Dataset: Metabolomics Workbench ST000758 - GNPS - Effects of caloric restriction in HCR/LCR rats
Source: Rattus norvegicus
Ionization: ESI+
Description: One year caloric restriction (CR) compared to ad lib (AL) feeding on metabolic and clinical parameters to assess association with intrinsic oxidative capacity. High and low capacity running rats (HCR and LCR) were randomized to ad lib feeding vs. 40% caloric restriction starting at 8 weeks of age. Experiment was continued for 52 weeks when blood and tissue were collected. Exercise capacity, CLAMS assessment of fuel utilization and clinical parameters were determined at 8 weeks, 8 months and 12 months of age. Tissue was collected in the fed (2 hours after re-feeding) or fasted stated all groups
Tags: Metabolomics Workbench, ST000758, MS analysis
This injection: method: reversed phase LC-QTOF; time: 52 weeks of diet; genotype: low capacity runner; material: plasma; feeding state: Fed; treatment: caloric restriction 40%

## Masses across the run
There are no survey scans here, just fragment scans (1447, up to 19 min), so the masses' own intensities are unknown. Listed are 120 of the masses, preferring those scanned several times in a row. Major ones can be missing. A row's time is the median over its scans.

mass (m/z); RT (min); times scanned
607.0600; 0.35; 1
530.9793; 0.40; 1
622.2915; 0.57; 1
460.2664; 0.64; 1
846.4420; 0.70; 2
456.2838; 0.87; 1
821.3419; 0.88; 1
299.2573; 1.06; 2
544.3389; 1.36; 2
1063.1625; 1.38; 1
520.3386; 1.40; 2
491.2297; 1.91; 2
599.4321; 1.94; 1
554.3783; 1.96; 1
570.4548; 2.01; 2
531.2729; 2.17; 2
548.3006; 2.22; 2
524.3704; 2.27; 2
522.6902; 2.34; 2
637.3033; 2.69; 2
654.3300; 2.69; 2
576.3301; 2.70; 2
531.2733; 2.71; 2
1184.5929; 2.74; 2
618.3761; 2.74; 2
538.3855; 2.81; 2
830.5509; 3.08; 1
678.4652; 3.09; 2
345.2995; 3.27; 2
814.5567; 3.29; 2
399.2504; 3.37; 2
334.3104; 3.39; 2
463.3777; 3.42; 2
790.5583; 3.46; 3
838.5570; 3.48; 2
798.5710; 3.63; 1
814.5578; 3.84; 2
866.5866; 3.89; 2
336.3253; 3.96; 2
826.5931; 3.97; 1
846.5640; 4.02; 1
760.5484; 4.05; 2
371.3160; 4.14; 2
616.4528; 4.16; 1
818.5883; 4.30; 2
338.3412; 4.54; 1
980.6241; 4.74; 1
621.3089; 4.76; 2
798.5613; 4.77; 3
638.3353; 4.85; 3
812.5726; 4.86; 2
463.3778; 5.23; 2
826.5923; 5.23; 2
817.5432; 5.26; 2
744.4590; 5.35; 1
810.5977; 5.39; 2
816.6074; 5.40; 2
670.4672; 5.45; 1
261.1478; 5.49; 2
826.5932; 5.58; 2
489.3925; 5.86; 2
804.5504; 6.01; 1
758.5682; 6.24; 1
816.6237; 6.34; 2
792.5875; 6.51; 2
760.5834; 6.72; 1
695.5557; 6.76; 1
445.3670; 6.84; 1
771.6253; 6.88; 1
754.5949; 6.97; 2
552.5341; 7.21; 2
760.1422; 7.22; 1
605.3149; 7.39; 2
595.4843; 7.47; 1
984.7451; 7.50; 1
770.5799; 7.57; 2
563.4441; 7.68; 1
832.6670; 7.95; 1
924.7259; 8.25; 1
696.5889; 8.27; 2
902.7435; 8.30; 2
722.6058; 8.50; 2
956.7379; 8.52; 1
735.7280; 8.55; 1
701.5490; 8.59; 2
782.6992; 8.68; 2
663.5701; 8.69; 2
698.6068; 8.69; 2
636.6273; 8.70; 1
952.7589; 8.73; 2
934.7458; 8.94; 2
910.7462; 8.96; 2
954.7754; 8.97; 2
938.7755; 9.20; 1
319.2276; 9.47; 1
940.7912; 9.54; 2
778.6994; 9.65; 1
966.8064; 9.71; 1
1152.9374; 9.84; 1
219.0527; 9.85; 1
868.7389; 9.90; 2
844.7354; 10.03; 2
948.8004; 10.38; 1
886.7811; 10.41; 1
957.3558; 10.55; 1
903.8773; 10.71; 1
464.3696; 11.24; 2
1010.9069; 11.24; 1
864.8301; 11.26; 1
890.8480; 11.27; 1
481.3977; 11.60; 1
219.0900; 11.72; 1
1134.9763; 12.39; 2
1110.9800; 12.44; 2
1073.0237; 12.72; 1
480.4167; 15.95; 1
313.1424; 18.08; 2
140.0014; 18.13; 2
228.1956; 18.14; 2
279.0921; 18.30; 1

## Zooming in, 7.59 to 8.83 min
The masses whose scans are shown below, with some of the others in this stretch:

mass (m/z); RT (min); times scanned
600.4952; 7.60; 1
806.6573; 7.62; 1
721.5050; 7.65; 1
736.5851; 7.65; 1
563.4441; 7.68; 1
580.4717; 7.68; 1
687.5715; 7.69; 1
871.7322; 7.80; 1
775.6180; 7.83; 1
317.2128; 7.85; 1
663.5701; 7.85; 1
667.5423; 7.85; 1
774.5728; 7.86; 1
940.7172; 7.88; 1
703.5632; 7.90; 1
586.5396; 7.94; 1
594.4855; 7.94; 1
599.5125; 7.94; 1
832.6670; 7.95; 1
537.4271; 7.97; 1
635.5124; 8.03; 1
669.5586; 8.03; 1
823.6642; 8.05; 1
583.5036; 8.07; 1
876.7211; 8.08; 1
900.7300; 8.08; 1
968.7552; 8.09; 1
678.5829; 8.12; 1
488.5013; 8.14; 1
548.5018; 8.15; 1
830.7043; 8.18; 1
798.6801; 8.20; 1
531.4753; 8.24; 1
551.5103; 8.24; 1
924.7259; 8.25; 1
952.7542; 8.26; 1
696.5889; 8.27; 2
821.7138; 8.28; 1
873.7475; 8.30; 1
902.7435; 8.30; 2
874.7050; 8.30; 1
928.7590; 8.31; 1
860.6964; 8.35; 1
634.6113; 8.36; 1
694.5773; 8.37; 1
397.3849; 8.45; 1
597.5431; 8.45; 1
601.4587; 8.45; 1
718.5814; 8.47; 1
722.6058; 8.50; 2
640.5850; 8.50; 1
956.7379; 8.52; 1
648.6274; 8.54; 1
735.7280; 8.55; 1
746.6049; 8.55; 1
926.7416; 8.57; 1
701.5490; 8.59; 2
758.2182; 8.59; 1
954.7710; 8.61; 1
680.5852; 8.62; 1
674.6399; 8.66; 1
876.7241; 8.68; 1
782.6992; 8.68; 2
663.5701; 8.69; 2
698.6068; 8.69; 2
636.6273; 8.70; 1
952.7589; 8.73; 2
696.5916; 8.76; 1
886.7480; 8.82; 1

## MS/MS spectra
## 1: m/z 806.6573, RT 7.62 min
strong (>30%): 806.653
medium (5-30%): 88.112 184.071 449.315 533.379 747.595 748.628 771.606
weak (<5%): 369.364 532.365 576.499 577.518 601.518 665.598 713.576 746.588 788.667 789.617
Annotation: By mass alone: 88.112 C5H14N+.

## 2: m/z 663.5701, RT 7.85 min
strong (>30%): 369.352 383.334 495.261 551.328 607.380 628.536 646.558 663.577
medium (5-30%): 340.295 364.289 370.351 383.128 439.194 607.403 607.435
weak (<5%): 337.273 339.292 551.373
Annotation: Ion formula probably C45H75O3+.

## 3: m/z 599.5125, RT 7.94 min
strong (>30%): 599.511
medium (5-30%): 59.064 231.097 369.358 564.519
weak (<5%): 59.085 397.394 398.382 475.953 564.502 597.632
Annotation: Ion formula probably C38H67N2O3+. Another ion of the same compound would help confirm this.

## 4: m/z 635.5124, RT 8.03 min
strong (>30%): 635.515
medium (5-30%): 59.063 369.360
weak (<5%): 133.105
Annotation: Ion formula probably C41H67N2O3+. Another ion of the same compound would help confirm this.

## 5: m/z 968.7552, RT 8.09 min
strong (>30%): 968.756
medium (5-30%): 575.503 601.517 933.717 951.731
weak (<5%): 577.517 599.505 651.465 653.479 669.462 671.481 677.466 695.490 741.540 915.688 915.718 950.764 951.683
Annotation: Precursor loses NH3 to 951.731, H2O + NH3 to 933.717.

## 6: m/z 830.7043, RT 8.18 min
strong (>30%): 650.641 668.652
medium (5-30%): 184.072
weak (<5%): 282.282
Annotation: C48H96NO9+; most likely C48H95NO9 as [M+H]+. No structure assigned. Class: Sphingolipids.
Annotated peaks:
- m/z 650.641 C42H84NO3+
- m/z 668.652 C42H86NO4+

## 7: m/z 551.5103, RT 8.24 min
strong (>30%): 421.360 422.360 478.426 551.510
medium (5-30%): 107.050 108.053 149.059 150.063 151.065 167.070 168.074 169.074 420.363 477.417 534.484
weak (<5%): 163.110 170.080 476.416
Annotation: Precursor loses NH3 to 534.484. By mass alone: 107.050 C7H7O+.

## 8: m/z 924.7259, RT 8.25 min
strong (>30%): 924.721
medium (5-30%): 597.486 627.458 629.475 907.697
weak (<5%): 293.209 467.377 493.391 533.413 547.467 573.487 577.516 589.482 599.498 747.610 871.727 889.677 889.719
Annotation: Ion formula probably C55H99NNaO8+. Another ion of the same compound would help confirm this.
Annotated peaks:
- m/z 293.209 C16H30NaO3+
- m/z 493.391 C30H53O5+
- m/z 547.467 C33H64NaO4+
- m/z 599.498 C37H68NaO4+
- m/z 627.458 C37H64NaO6+
- m/z 907.697 C55H96NaO8+
- m/z 924.721 C55H99NNaO8+ precursor

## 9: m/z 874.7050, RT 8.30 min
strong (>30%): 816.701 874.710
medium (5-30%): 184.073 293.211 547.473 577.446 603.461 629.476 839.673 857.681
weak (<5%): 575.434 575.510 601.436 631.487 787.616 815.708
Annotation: Ion formula probably C53H96NO8+. This scan alone may not settle the call.
Annotated peaks:
- m/z 293.211 C18H29O3+
- m/z 547.473 C35H63O4+
- m/z 575.434 C35H59O6+
- m/z 577.446 C35H61O6+
- m/z 603.461 C37H63O6+
- m/z 629.476 C39H65O6+
- m/z 815.708 C52H95O6+
- m/z 839.673 C53H91O7+
- m/z 874.710 C53H96NO8+ precursor

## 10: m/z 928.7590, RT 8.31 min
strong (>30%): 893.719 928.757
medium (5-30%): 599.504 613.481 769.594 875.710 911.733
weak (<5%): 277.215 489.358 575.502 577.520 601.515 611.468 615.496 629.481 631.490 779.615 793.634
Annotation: Ion formula probably C57H102NO8+.
Annotated peaks:
- m/z 277.215 C18H29O2+
- m/z 489.358 C30H49O5+
- m/z 575.502 C37H67O4+
- m/z 577.520 C37H69O4+
- m/z 599.504 C39H67O4+
- m/z 611.468 C39H63O5+
- m/z 613.481 C39H65O5+
- m/z 615.496 C39H67O5+
- m/z 629.481 C39H65O6+
- m/z 631.490 C39H67O6+
- m/z 769.594 C48H81O7+
- m/z 875.710 C57H95O6+
- m/z 893.719 C57H97O7+
- m/z 911.733 C57H99O8+
- m/z 928.757 C57H102NO8+ precursor

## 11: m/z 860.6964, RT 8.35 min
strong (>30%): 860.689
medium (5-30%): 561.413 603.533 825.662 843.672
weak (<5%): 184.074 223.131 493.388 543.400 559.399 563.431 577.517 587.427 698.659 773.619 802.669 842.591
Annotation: Precursor loses NH3 to 843.672, H2O + NH3 to 825.662.

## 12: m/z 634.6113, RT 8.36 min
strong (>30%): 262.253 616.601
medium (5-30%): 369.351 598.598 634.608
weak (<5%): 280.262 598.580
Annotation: C41H80NO3+; most likely C41H79NO3 as [M+H]+. No structure assigned.
Annotated peaks:
- m/z 262.253 C18H32N+
- m/z 616.601 C41H78NO2+
- m/z 634.608 C41H80NO3+ precursor

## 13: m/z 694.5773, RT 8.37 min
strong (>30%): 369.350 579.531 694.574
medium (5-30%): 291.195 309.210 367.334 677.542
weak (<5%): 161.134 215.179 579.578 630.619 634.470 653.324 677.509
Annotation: C45H76NO4+; most likely C45H72O4 as [M+NH4]+. No structure assigned. Class: Steroids and steroid derivatives.
Annotated peaks:
- m/z 215.179 C16H23+
- m/z 291.195 C18H27O3+
- m/z 309.210 C21H27NO+•
- m/z 367.334 C27H43+
- m/z 369.350 C27H45+
- m/z 694.574 C45H76NO4+ precursor

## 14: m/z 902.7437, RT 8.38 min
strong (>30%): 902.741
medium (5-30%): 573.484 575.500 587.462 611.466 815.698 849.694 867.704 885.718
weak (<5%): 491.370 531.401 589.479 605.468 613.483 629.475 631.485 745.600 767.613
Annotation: The ion is C55H100NO8+. Class: Glycerolipids.
Annotated peaks:
- m/z 491.370 C37H47+
- m/z 575.500 C37H67O4+
- m/z 605.468 C36H63NO6+•
- m/z 613.483 C39H65O5+
- m/z 629.475 C39H65O6+
- m/z 631.485 C38H65NO6+•
- m/z 745.600 C46H81O7+
- m/z 849.694 C55H93O6+
- m/z 867.704 C55H95O7+
- m/z 885.718 C55H97O8+
- m/z 902.741 C55H100NO8+ precursor

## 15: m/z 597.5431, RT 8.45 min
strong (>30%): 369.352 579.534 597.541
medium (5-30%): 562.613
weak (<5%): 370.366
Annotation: Ion formula probably C37H73O5+.
Annotated peaks:
- m/z 579.534 C37H71O4+
- m/z 597.541 C37H73O5+ precursor

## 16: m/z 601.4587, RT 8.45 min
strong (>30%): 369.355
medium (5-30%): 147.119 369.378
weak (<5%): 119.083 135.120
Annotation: Ion formula probably C41H61O3+.
Structure candidates for C41H60O3 [M+H]+, most likely first:
- C#Cc1ccc(OCCCCCC(=O)OC2CCC3(C)C(=CCC4C3CCC3(C)C(C(C)CCCC(C)C)CCC43)C2)cc1, p=0.22
- something else, p=0.78
Annotated peaks:
- m/z 369.355 C27H45+

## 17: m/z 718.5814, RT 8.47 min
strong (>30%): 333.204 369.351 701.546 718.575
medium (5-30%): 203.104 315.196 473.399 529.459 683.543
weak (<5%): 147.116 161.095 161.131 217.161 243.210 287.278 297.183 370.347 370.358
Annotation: C47H76NO4+; most likely C47H72O4 as [M+NH4]+. No structure assigned. Class: Steroids and steroid derivatives.
Structure candidates for C47H72O4 [M+NH4]+, most likely first:
- CCCCC1CCC(c2ccc(OC(=O)CCC(=O)OC3CCC4(C)C(=CCC5C4CCC4(C)C(C(C)CCCC(C)C)CCC54)C3)cc2)CC1, p=0.15
- CC(C)CCCC(C)C1CCC2C3CC=C4CC(OC(=O)CCCC=CCC5C=CC(=O)C5=CC=CCCCCCO)CCC4(C)C3CCC12C (in silico), p=0.05
- something else, p=0.80
Annotated peaks:
- m/z 315.196 C20H27O3+
- m/z 333.204 C20H29O4+
- m/z 369.351 C27H45+
- m/z 473.399 C31H53O3+
- m/z 529.459 C35H61O3+
- m/z 683.543 C47H71O3+
- m/z 701.546 C47H73O4+
- m/z 718.575 C47H76NO4+ precursor

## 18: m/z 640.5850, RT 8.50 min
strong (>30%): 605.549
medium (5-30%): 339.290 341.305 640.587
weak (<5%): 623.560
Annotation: [M+NH4]+ of DG 18:0_18:1, C39H74O5 (rule-based lipid annotation).
Annotated peaks:
- m/z 339.290 C21H39O3+
- m/z 341.305 C21H41O3+
- m/z 605.549 C39H73O4+
- m/z 623.560 C39H75O5+
- m/z 640.587 C39H78NO5+ precursor

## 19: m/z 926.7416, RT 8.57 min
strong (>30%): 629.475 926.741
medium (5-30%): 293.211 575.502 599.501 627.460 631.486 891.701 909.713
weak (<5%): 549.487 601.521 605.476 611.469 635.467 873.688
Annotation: The ion is C55H101NNaO8+. Another ion of the same compound would help confirm this.
Annotated peaks:
- m/z 293.211 C18H29O3+
- m/z 611.469 C37H64NaO5+
- m/z 627.460 C37H64NaO6+
- m/z 909.713 C55H98NaO8+
- m/z 926.741 C55H101NNaO8+ precursor

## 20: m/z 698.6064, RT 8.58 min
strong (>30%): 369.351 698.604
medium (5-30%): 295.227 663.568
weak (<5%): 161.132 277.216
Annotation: The ion is C45H80NO4+.
Annotated peaks:
- m/z 295.227 C18H31O3+
- m/z 369.351 C27H45+
- m/z 663.568 C45H75O3+
- m/z 698.604 C45H80NO4+ precursor

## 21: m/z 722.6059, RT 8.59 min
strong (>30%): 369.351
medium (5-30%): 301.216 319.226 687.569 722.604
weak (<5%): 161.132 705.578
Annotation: [M+NH4]+ of CE 20:4;O2, C47H76O4.
Annotated peaks:
- m/z 301.216 C20H29O2+
- m/z 319.226 C20H31O3+
- m/z 369.351 C27H45+
- m/z 687.569 C47H75O3+
- m/z 722.604 C47H80NO4+ precursor

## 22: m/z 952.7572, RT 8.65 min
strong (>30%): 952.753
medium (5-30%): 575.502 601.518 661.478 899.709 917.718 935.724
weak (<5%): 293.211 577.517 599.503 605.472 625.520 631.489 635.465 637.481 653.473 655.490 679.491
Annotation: The ion is C57H103NNaO8+. Another ion of the same compound would help confirm this.
Annotated peaks:
- m/z 605.472 C35H66NaO6+
- m/z 631.489 C37H68NaO6+
- m/z 635.465 C39H64NaO5+
- m/z 637.481 C39H66NaO5+
- m/z 653.473 C39H66NaO6+
- m/z 679.491 C41H68NaO6+
- m/z 952.753 C57H103NNaO8+ precursor

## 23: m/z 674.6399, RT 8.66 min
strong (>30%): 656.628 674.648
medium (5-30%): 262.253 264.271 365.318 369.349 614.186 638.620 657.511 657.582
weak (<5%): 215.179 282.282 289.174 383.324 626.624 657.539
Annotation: Candidate ion formulas, none certain: C42H85NNaO3+ 0.10.

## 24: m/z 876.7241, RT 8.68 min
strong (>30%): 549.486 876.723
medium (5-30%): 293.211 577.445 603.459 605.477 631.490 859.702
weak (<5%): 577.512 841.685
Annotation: Tentative: TG 50:4;O2 (C53H94O8, [M+NH4]+). Sum composition; the individual chains are not resolved. (triacylglycerol).
Annotated peaks:
- m/z 293.211 C18H29O3+
- m/z 549.486 C35H65O4+
- m/z 577.445 C35H61O6+
- m/z 603.459 C37H63O6+
- m/z 605.477 C37H65O6+
- m/z 631.490 C39H67O6+
- m/z 859.702 C53H95O8+
- m/z 876.723 C53H98NO8+ precursor

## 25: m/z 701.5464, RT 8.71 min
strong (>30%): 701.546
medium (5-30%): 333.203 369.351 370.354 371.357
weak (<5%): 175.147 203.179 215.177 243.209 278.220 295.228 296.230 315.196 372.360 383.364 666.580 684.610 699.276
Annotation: Ion formula probably C47H73O4+. This scan alone may not settle the call.

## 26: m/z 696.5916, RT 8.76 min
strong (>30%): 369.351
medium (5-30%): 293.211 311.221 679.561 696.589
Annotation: C45H78NO4+; most likely C45H74O4 as [M+NH4]+. No structure assigned. Class: Steroids and steroid derivatives.
Annotated peaks:
- m/z 293.211 C18H29O3+
- m/z 311.221 C18H31O4+
- m/z 369.351 C27H45+
- m/z 696.589 C45H78NO4+ precursor

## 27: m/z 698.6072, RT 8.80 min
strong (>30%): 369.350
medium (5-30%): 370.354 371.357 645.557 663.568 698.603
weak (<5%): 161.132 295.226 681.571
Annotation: C45H80NO4+; most likely C45H76O4 as [M+NH4]+. No structure assigned. Class: Steroids and steroid derivatives.
Annotated peaks:
- m/z 369.350 C27H45+
- m/z 645.557 C45H73O2+
- m/z 663.568 C45H75O3+
- m/z 698.603 C45H80NO4+ precursor

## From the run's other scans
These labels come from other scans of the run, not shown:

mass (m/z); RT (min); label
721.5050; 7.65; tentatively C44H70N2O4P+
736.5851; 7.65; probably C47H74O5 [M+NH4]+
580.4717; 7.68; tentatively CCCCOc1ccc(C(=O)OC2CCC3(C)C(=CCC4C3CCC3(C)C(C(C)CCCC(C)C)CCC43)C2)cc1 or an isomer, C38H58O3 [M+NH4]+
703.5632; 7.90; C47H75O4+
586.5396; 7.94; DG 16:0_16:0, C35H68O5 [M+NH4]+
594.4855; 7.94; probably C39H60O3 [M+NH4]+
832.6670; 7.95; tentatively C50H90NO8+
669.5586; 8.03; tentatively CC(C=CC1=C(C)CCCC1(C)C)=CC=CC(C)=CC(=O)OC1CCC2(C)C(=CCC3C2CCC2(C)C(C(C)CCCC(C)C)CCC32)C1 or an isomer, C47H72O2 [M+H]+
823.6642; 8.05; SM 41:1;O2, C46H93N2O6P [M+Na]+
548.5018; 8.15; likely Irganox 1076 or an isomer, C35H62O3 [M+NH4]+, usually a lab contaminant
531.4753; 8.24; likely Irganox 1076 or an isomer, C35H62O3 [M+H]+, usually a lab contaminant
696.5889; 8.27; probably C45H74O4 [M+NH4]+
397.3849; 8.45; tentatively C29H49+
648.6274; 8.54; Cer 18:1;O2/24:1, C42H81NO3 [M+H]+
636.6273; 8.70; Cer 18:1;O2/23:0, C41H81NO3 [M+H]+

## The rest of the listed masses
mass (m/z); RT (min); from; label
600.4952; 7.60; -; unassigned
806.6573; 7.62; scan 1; unassigned
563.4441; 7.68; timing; probably [M+H]+ of the molecule that gives 580.4717 (C38H58O3)
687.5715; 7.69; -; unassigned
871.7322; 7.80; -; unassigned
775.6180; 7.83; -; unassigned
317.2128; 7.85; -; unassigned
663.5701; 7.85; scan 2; tentatively C45H75O3+
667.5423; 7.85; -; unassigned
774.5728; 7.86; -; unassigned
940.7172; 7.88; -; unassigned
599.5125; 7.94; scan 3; tentatively C38H67N2O3+
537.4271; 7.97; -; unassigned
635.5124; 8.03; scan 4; tentatively C41H67N2O3+
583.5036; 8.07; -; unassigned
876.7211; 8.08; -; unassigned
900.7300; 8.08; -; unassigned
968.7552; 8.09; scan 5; unassigned
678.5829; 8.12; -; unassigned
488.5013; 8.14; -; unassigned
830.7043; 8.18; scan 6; probably C48H95NO9 [M+H]+
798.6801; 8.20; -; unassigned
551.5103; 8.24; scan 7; unassigned
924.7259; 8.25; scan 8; tentatively C55H99NNaO8+
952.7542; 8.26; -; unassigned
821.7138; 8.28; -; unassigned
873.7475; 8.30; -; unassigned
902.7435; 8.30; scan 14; C55H100NO8+
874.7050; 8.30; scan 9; tentatively C53H96NO8+
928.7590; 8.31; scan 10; tentatively C57H102NO8+
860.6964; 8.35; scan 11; unassigned
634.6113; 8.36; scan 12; probably C41H79NO3 [M+H]+
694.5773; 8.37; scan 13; probably C45H72O4 [M+NH4]+
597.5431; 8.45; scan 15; tentatively C37H73O5+
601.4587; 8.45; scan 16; tentatively C41H61O3+
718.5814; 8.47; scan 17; probably C47H72O4 [M+NH4]+
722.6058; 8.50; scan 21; CE 20:4;O2, C47H76O4 [M+NH4]+
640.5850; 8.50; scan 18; DG 18:0_18:1, C39H74O5 [M+NH4]+
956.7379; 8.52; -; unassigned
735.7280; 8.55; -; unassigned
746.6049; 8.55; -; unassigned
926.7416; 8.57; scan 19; probably C55H101NNaO8+
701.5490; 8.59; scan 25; tentatively C47H73O4+
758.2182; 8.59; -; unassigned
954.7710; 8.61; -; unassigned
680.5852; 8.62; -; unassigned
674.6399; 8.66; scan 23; unassigned
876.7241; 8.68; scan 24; tentatively TG 50:4;O2 or an isomer, C53H94O8 [M+NH4]+
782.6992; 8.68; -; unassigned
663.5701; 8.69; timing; probably [M+H-H2O]+ of the molecule that gives 698.6068 (C45H76O4)
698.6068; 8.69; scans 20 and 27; probably C45H76O4 [M+NH4]+
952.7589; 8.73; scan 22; probably C57H103NNaO8+
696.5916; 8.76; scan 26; probably C45H74O4 [M+NH4]+
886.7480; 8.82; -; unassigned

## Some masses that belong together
- At 7.68 min, 2 masses probably come from one molecule, tentatively CCCCOc1ccc(C(=O)OC2CCC3(C)C(=CCC4C3CCC3(C)C(C(C)CCCC(C)C)CCC43)C2)cc1 or an isomer (C38H58O3): 580.4717 [M+NH4]+ and 563.4441 [M+H]+.
- At 8.69 min, 2 masses probably come from one molecule, C45H76O4: 698.6068 [M+NH4]+ and 663.5701 [M+H-H2O]+.